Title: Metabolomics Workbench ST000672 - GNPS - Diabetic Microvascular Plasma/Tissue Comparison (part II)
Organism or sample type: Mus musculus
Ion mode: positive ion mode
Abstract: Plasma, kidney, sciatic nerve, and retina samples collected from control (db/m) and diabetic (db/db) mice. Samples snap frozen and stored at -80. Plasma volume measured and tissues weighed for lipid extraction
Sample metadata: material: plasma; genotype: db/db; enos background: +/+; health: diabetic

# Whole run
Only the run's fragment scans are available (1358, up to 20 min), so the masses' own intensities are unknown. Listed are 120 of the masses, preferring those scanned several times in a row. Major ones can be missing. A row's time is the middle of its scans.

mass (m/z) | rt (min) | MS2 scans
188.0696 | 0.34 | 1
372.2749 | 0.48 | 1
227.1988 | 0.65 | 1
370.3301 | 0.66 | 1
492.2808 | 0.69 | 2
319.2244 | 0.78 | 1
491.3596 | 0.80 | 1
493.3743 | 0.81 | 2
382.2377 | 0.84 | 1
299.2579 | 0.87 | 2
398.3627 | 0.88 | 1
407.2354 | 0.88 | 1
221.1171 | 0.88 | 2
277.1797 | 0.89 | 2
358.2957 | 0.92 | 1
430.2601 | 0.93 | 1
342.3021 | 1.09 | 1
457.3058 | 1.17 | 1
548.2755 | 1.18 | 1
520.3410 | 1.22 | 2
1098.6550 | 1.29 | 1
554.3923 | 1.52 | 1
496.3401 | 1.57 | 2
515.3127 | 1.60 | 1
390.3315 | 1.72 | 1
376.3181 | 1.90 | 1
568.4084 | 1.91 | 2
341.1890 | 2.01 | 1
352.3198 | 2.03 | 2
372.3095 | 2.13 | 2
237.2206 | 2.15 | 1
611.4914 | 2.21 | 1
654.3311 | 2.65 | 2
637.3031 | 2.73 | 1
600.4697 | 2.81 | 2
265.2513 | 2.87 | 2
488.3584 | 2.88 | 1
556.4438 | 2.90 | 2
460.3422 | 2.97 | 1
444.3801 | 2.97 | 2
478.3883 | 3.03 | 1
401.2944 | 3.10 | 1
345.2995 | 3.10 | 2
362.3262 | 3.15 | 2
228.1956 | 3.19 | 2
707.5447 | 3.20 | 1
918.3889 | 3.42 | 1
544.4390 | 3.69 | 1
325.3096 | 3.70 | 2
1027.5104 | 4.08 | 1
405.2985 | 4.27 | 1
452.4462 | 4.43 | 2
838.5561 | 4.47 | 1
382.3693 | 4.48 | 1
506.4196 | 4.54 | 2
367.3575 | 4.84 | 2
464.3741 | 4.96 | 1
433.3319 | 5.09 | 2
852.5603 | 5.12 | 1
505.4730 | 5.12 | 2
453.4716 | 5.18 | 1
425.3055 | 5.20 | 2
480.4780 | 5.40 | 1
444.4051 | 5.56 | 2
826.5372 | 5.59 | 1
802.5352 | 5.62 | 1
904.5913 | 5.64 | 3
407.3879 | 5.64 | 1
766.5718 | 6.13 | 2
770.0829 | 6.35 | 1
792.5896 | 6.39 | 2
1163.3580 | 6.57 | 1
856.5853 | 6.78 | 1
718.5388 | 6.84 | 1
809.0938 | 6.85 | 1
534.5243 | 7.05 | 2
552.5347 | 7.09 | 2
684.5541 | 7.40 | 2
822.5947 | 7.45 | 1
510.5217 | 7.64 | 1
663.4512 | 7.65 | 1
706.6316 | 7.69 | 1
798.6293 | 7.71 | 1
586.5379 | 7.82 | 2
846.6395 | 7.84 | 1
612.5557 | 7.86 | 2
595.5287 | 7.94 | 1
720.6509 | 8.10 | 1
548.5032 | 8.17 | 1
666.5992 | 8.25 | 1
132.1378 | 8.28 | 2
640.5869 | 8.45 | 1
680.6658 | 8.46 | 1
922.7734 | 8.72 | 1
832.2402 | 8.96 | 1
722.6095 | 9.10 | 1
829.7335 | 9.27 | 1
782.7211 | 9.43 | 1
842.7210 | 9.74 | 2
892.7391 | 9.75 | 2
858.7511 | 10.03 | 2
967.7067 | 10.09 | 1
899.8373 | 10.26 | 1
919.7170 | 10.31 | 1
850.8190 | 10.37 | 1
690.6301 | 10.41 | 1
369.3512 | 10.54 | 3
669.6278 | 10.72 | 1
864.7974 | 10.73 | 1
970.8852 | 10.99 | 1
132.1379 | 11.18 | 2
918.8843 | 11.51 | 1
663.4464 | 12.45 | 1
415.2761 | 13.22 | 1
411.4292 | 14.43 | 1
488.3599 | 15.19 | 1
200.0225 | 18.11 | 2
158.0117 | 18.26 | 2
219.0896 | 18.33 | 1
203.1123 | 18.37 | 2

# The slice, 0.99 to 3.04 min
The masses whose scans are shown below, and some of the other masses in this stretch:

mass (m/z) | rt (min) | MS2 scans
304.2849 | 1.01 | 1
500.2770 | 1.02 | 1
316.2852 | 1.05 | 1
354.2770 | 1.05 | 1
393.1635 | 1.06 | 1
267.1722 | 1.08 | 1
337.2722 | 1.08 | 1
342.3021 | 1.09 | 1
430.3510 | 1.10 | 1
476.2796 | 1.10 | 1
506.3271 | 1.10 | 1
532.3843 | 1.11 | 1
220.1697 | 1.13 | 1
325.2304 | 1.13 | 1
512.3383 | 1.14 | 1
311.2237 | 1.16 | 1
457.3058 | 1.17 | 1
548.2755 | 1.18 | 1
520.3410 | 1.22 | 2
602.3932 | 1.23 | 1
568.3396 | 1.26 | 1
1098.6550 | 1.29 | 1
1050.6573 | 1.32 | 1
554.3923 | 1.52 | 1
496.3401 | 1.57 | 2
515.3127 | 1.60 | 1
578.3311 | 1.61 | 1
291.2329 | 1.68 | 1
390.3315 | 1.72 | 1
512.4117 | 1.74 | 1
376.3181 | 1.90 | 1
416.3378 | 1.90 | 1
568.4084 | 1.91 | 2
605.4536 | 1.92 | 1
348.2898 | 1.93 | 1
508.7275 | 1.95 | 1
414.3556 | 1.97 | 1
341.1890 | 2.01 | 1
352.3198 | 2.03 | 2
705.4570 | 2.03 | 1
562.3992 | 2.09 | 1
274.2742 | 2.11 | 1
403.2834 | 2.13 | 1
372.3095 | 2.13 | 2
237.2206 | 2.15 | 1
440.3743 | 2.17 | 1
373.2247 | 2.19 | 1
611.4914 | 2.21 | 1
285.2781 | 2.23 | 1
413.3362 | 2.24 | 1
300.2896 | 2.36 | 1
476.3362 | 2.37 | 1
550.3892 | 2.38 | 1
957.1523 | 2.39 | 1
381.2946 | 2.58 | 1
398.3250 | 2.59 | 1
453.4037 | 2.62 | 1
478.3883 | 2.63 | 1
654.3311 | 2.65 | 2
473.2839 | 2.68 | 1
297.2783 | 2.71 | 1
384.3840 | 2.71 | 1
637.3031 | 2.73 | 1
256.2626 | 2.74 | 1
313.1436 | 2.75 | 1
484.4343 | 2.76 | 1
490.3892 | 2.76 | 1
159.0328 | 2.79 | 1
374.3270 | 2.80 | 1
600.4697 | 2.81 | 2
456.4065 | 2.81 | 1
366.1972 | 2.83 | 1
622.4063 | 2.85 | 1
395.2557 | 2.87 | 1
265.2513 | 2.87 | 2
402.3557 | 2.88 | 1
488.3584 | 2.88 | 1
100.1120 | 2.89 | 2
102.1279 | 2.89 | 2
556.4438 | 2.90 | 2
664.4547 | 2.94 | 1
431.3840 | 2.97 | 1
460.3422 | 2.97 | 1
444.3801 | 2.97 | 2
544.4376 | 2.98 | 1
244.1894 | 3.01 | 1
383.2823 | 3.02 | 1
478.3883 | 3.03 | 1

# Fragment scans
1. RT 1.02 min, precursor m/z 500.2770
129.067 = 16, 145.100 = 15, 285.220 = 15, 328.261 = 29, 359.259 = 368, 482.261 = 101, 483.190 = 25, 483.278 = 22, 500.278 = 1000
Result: [M+H]+ of LPE 20:5, C25H42NO7P (rule-based lipid annotation). The chain is known only by its carbons and double bonds.
Peaks:
- 500.278 C25H43NO7P+ (precursor)
- 359.259 C23H35O3+

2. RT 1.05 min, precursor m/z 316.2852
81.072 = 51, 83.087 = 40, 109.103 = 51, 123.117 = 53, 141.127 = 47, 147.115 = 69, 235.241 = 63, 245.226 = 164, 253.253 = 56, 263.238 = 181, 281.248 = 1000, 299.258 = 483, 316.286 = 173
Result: Ion C18H38NO3+, likely [M+NH4]+ of C18H34O3; structure open. Estimated probability 0.98. Class: Fatty Acyls.
Candidates for C18H34O3 [M+NH4]+, with the chance of each:
- 0.19 10-Oxooctadecanoic acid, CCCCCCCCC(=O)CCCCCCCCC(=O)O
- 0.13 FA 18:1+1O, CCCCCCCCC1OC1CCCCCCCC(=O)O
- 0.10 9-Oxooctadecanoic acid, CCCCCCCCCC(=O)CCCCCCCC(=O)O
- 0.03 8-oxo-octadecanoic acid, CCCCCCCCCCC(=O)CCCCCCC(=O)O
- 0.03 12-Oxooctadecanoic acid, CCCCCCC(=O)CCCCCCCCCCC(=O)O
- 0.52 other
Peaks:
- 316.286 C18H38NO3+ (precursor)
- 299.258 C18H35O3+
- 281.248 C18H33O2+
- 263.238 C18H31O+
- 253.253 C17H33O+
- 245.226 C18H29+
- 235.241 C17H31+
- 141.127 C9H17O+
- 123.117 C9H15+

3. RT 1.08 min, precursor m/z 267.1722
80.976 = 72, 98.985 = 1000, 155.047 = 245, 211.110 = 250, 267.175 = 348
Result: [M+H]+ of C12H27O4P: Tributyl phosphate, CCCCOP(=O)(OCCCC)OCCCC. Estimated probability 0.92. Class: Organic phosphoric acids and derivatives.
Candidates for C12H27O4P [M+H]+, with the chance of each:
- 0.92 Tributyl phosphate, CCCCOP(=O)(OCCCC)OCCCC
- 0.08 other
Peaks:
- 267.175 C12H28O4P+ (precursor)
- 211.110 C8H20O4P+ (piece *OP(=O)(OCCCC)OCCCC)
- 155.047 C4H12O4P+
- 98.985 H4O4P+

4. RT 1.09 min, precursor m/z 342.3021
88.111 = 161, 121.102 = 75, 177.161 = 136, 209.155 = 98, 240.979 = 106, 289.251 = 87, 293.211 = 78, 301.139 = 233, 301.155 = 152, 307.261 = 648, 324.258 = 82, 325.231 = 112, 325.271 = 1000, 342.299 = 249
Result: By mass alone: 121.102 C9H13+.

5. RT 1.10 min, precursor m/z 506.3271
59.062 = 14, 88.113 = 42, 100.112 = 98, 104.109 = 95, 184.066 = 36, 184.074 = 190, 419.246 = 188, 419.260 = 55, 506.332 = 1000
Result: By mass alone: 100.112 C6H14N+, 88.113 C5H14N+. Ranked ion formulas (unconfirmed): C32H44NO4+ 0.46.

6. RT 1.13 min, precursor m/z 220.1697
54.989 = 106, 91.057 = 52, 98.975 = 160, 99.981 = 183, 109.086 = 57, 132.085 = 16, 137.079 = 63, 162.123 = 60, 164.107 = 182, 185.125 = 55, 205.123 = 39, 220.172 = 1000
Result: Losses from the precursor: C4H8 to 164.107.

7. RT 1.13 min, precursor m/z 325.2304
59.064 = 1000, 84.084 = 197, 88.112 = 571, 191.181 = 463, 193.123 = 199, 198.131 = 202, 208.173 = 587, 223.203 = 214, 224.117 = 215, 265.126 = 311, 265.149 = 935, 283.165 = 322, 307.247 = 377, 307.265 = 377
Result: By mass alone: 88.112 C5H14N+.

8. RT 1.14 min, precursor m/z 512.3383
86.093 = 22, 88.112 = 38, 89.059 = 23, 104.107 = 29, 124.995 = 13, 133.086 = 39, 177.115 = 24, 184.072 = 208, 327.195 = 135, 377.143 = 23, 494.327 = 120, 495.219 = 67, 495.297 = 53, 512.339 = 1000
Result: Losses from the precursor: H2O to 494.327. By mass alone: 104.107 C5H14NO+, 88.112 C5H14N+.

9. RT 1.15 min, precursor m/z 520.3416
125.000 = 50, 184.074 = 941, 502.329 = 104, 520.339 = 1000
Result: Level 3: LPC 18:2 | C26H50NO7P | [M+H]+. Double-bond position and branching are not determined.
Peaks:
- 520.339 C26H51NO7P+ (precursor)
- 502.329 C26H49NO6P+
- 184.074 C5H15NO4P+
- 125.000 C2H6O4P+

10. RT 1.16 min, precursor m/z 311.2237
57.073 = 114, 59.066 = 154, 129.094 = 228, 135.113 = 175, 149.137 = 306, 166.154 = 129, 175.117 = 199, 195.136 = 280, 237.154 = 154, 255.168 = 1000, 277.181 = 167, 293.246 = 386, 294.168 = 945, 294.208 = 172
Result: Unassigned.

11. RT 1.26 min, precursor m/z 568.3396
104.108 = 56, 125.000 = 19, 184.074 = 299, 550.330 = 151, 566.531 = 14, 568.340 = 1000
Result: Lipid: LPC 22:6 (C30H50NO7P, [M+H]+). The chain is known only by its carbons and double bonds.
Peaks:
- 568.340 C30H51NO7P+ (precursor)
- 550.330 C30H49NO6P+
- 184.074 C5H15NO4P+
- 125.000 C2H6O4P+
- 104.108 C5H14NO+

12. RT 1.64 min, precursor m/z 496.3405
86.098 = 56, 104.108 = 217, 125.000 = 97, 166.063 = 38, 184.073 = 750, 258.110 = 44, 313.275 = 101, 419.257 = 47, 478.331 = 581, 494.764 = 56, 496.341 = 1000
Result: Fragments are those of a lysophosphatidylcholine. Mass fits LPC 16:0, C24H50NO7P, as [M+H]+. The spectrum gives chain length, not branching or attachment site.
Peaks:
- 496.341 C24H51NO7P+ (precursor)
- 478.331 C24H49NO6P+
- 419.257 C21H40O6P+
- 313.275 C19H37O3+
- 258.110 C8H21NO6P+
- 184.073 C5H15NO4P+
- 166.063 C5H13NO3P+
- 125.000 C2H6O4P+
- 104.108 C5H14NO+

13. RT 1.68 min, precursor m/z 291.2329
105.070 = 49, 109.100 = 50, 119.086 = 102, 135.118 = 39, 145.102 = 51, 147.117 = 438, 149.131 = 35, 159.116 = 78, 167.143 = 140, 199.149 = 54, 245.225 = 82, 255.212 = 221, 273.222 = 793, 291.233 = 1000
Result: Ion C19H31O2+, likely [M+H]+ of C19H30O2; structure open. Estimated probability 0.94.
Peaks:
- 291.233 C19H31O2+ (precursor)
- 273.222 C19H29O+
- 255.212 C19H27+
- 167.143 C11H19O+
- 147.117 C11H15+
- 145.102 C11H13+
- 135.118 C10H15+
- 119.086 C9H11+
- 105.070 C8H9+

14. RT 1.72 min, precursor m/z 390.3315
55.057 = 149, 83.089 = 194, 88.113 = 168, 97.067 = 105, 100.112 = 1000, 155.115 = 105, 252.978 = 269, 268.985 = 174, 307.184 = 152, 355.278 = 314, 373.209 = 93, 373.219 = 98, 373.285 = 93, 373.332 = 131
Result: By mass alone: 100.112 C6H14N+, 88.113 C5H14N+.

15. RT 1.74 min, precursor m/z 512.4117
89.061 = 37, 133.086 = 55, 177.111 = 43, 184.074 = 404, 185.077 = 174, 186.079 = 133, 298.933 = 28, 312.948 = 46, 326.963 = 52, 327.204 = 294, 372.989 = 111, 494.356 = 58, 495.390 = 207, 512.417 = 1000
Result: By mass alone: 89.061 C4H9O2+.

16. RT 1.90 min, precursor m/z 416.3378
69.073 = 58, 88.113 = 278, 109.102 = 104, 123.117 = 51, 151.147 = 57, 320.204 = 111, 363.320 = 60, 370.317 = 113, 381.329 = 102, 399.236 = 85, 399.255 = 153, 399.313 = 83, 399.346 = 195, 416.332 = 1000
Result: Losses from the precursor: NH3 to 399.313. By mass alone: 123.117 C9H15+, 109.102 C8H13+.

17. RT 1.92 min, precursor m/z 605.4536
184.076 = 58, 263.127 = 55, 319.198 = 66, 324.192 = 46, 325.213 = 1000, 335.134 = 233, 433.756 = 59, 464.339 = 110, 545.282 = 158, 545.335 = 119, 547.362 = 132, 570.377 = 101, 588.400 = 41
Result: Ranked ion formulas (unconfirmed): C35H61N2O6+ 0.09.

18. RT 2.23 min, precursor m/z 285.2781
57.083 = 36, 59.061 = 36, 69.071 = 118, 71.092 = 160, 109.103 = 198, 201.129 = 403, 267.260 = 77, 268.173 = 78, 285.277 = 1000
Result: By mass alone: 69.071 C5H9+, 59.061 C2H7N2+.

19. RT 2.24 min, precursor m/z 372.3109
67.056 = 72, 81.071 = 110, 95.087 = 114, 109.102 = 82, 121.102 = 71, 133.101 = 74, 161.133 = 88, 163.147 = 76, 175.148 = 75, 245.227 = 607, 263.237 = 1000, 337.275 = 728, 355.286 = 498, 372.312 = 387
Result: [M+NH4]+ of C21H38O4. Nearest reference: MG 18:2; the fit is partial. Double-bond position and branching are not determined. Compound class: monoacylglycerol.
Peaks:
- 372.312 C21H42NO4+ (precursor)
- 337.275 C21H37O3+
- 263.237 C18H31O+
- 245.227 C18H29+
- 175.148 C13H19+
- 161.133 C12H17+
- 133.101 C10H13+
- 121.102 C9H13+
- 109.102 C8H13+
- 95.087 C7H11+
- 81.071 C6H9+

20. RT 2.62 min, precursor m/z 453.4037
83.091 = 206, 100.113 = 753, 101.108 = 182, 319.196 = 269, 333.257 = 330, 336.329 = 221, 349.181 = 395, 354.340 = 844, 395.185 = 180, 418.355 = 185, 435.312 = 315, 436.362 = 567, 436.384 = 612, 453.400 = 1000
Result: By mass alone: 101.108 C5H13N2+, 100.113 C6H14N+.

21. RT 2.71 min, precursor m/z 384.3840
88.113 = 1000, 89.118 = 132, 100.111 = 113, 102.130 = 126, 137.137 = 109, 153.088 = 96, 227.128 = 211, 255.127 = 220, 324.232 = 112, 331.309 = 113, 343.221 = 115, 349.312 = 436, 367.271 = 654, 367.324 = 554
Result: Ion formula probably C24H50NO2+.

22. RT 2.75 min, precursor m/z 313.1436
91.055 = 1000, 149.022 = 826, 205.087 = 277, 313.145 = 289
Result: Likely Benzyl butyl phthalate, CCCCOC(=O)c1ccccc1C(=O)OCc1ccccc1 or a close isomer (C19H20O4, [M+H]+). Estimated probability 0.81. Class: Benzene and substituted derivatives.
Candidates for C19H20O4 [M+H]+, with the chance of each:
- 0.45 Benzyl butyl phthalate, CCCCOC(=O)c1ccccc1C(=O)OCc1ccccc1
- 0.55 other
Peaks:
- 313.145 C19H21O4+ (precursor)
- 205.087 C12H13O3+
- 91.055 C7H7+

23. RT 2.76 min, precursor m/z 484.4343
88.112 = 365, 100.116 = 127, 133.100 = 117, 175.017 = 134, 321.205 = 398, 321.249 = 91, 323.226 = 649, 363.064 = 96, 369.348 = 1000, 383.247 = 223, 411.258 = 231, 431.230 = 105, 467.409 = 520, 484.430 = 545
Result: Losses from the precursor: NH3 to 467.409. By mass alone: 88.112 C5H14N+.

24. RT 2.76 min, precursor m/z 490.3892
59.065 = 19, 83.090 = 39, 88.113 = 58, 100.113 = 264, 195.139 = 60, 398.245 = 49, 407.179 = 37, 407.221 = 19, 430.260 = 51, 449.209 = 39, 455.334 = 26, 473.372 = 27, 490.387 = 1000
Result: Ion formula probably C30H52NO4+. Estimated probability 0.90.
Peaks:
- 490.387 C30H52NO4+ (precursor)
- 195.139 C12H19O2+
- 100.113 C6H14N+
- 88.113 C5H14N+

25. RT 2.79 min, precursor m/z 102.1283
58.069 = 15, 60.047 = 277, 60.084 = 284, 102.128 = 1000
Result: Ion formula probably C6H16N+.

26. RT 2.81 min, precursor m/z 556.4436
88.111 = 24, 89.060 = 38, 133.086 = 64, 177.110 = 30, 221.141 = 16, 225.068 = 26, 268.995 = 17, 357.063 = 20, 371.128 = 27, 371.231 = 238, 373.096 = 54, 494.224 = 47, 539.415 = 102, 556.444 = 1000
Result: Ion C28H62NO9+, likely [M+NH4]+ of C28H58O9; structure open. Estimated probability 0.87. Class: Organooxygen compounds. A better scan would help confirm this.
Candidates for C28H58O9 [M+NH4]+, with the chance of each:
- 0.44 Octaethylene glycol monododecyl ether, CCCCCCCCCCCCOCCOCCOCCOCCOCCOCCOCCOCCO
- 0.03 CCCCCCCCCCC(C)OCCOCCOCCOCCOCCOCCOCCOCCO (in silico)
- 0.53 other
Peaks:
- 556.444 C28H62NO9+ (precursor)
- 539.415 C28H59O9+
- 371.231 C16H35O9+
- 133.086 C6H13O3+
- 89.060 C4H9O2+

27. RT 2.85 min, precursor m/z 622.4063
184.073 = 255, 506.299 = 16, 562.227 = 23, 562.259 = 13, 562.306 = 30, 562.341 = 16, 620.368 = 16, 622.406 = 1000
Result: Tentatively the lipid PC 23:1;O (C31H60NO9P, [M+H]+). A better scan would help confirm this. Estimated probability 0.68.
Peaks:
- 622.406 C31H61NO9P+ (precursor)
- 184.073 C5H15NO4P+

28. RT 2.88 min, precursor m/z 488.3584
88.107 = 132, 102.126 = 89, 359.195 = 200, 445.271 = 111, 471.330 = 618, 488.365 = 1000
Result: Ranked ion formulas (unconfirmed): C26H50NO7+ 0.56.

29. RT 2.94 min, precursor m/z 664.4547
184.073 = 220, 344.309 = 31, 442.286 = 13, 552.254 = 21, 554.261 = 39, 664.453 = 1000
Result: Ion C34H67NO9P+, likely [M+H]+ of C34H66NO9P; structure open. Estimated probability 0.85. Class: Glycerophospholipids.
Peaks:
- 664.453 C34H67NO9P+ (precursor)
- 184.073 C5H15NO4P+

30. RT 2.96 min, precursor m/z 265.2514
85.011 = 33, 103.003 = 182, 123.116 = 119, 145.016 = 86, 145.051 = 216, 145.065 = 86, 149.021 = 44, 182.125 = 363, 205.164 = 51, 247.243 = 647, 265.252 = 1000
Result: Ion formula probably C18H33O+. A better scan would help confirm this.

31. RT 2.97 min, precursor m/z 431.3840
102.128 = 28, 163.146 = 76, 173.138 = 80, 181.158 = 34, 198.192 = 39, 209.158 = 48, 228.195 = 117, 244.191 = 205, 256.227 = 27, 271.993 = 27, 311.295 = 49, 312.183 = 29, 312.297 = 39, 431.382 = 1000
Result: By mass alone: 102.128 C6H16N+.

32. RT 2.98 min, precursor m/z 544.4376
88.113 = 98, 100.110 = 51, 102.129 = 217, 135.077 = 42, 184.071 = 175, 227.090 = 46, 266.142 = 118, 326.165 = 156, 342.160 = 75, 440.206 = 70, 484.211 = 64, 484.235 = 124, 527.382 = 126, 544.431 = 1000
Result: By mass alone: 88.113 C5H14N+.

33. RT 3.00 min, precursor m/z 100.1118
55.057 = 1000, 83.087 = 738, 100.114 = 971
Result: Losses from the precursor: NH3 to 83.087. By mass alone: 83.087 C6H11+.

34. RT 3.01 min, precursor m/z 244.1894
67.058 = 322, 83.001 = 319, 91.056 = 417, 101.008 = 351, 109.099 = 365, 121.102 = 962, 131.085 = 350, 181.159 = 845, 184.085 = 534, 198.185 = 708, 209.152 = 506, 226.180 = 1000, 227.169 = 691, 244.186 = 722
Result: Losses from the precursor: H2O to 226.180, H2O + NH3 to 209.152, CH2O2 to 198.185. Ranked ion formulas (unconfirmed): C13H26NO3+ 0.70. Top candidate: [M+H]+ of C13H25NO3. Under C13H26NO3+: peaks explained: 226.180 C13H24NO2+, 198.185 C12H24NO+, 181.159 C12H21O+, 131.085 C10H11+, 121.102 C9H13+.

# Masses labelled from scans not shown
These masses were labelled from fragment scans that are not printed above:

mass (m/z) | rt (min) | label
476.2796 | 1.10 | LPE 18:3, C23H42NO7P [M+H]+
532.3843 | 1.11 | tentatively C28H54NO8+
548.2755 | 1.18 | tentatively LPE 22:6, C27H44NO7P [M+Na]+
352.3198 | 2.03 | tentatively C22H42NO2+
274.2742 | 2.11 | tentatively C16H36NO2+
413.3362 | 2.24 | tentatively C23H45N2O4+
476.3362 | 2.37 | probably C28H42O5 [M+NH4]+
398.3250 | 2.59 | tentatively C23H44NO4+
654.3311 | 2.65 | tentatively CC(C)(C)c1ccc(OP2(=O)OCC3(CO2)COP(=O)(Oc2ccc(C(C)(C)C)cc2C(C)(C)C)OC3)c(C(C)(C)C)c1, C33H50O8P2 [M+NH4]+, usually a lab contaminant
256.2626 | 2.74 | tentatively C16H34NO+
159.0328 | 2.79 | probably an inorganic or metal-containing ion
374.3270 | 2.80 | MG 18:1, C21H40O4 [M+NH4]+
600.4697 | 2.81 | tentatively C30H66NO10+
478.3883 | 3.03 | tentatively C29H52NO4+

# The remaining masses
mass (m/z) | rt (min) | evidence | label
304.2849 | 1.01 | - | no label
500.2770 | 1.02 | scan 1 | LPE 20:5, C25H42NO7P [M+H]+
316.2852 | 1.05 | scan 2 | probably C18H34O3 [M+NH4]+
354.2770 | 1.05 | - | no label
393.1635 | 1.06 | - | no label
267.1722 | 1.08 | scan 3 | Tributyl phosphate, C12H27O4P [M+H]+, usually a lab contaminant
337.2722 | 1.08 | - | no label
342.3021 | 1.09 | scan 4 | no label
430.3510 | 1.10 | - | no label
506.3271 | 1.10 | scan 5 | no label
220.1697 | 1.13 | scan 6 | no label
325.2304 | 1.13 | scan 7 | no label
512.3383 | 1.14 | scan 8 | no label
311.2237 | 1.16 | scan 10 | no label
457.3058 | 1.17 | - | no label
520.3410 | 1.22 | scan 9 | LPC 18:2, C26H50NO7P [M+H]+
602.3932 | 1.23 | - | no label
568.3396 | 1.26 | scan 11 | LPC 22:6, C30H50NO7P [M+H]+
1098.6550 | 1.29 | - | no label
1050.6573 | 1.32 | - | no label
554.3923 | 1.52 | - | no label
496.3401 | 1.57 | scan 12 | LPC 16:0, C24H50NO7P [M+H]+
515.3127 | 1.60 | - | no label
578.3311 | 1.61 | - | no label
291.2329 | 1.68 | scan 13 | probably C19H30O2 [M+H]+
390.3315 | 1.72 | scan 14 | no label
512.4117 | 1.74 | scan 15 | no label
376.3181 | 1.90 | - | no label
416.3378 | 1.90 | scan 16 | no label
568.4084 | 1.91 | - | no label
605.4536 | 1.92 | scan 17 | no label
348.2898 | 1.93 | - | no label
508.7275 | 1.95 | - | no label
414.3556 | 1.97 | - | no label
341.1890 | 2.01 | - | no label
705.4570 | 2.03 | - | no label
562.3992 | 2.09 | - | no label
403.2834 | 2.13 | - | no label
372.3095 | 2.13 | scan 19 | tentatively MG 18:2 or an isomer, C21H38O4 [M+NH4]+
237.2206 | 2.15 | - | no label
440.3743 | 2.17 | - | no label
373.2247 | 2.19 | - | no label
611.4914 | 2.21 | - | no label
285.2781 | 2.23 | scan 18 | no label
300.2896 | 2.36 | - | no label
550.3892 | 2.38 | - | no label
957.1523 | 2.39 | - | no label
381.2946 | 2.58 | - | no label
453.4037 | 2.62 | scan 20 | no label
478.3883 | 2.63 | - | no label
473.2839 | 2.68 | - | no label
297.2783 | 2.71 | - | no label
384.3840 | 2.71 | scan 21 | tentatively C24H50NO2+
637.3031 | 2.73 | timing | probably [M+H]+ of the molecule that gives 654.3311 (C33H50O8P2), usually a lab contaminant
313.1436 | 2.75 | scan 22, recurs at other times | likely Benzyl butyl phthalate or an isomer, C19H20O4 [M+H]+, usually a lab contaminant (perhaps background, or a peak's tail)
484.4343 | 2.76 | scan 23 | no label
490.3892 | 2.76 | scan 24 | tentatively C30H52NO4+
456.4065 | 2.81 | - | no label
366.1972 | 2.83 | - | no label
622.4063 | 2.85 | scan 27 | tentatively PC 23:1;O, C31H60NO9P [M+H]+
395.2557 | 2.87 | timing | probably [M+K]+ of the molecule that gives 374.3270 (MG 18:1)
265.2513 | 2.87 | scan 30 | tentatively C18H33O+
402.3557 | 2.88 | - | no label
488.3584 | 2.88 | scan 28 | no label
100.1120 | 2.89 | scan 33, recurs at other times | no label (perhaps background, or a peak's tail)
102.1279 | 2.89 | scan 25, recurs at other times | tentatively C6H16N+ (perhaps background, or a peak's tail)
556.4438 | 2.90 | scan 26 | probably C28H58O9 [M+NH4]+
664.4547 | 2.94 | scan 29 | probably C34H66NO9P [M+H]+
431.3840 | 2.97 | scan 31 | no label
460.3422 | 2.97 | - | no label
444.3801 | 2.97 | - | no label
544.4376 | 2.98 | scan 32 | no label
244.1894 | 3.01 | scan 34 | no label
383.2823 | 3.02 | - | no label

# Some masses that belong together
- At 2.65 min, 2 masses probably come from one molecule, tentatively CC(C)(C)c1ccc(OP2(=O)OCC3(CO2)COP(=O)(Oc2ccc(C(C)(C)C)cc2C(C)(C)C)OC3)c(C(C)(C)C)c1 (C33H50O8P2), usually a lab contaminant: 654.3311 [M+NH4]+ and 637.3031 [M+H]+.
- At 2.80 min, 2 masses probably come from one molecule, MG 18:1 (C21H40O4): 374.3270 [M+NH4]+ and 395.2557 [M+K]+.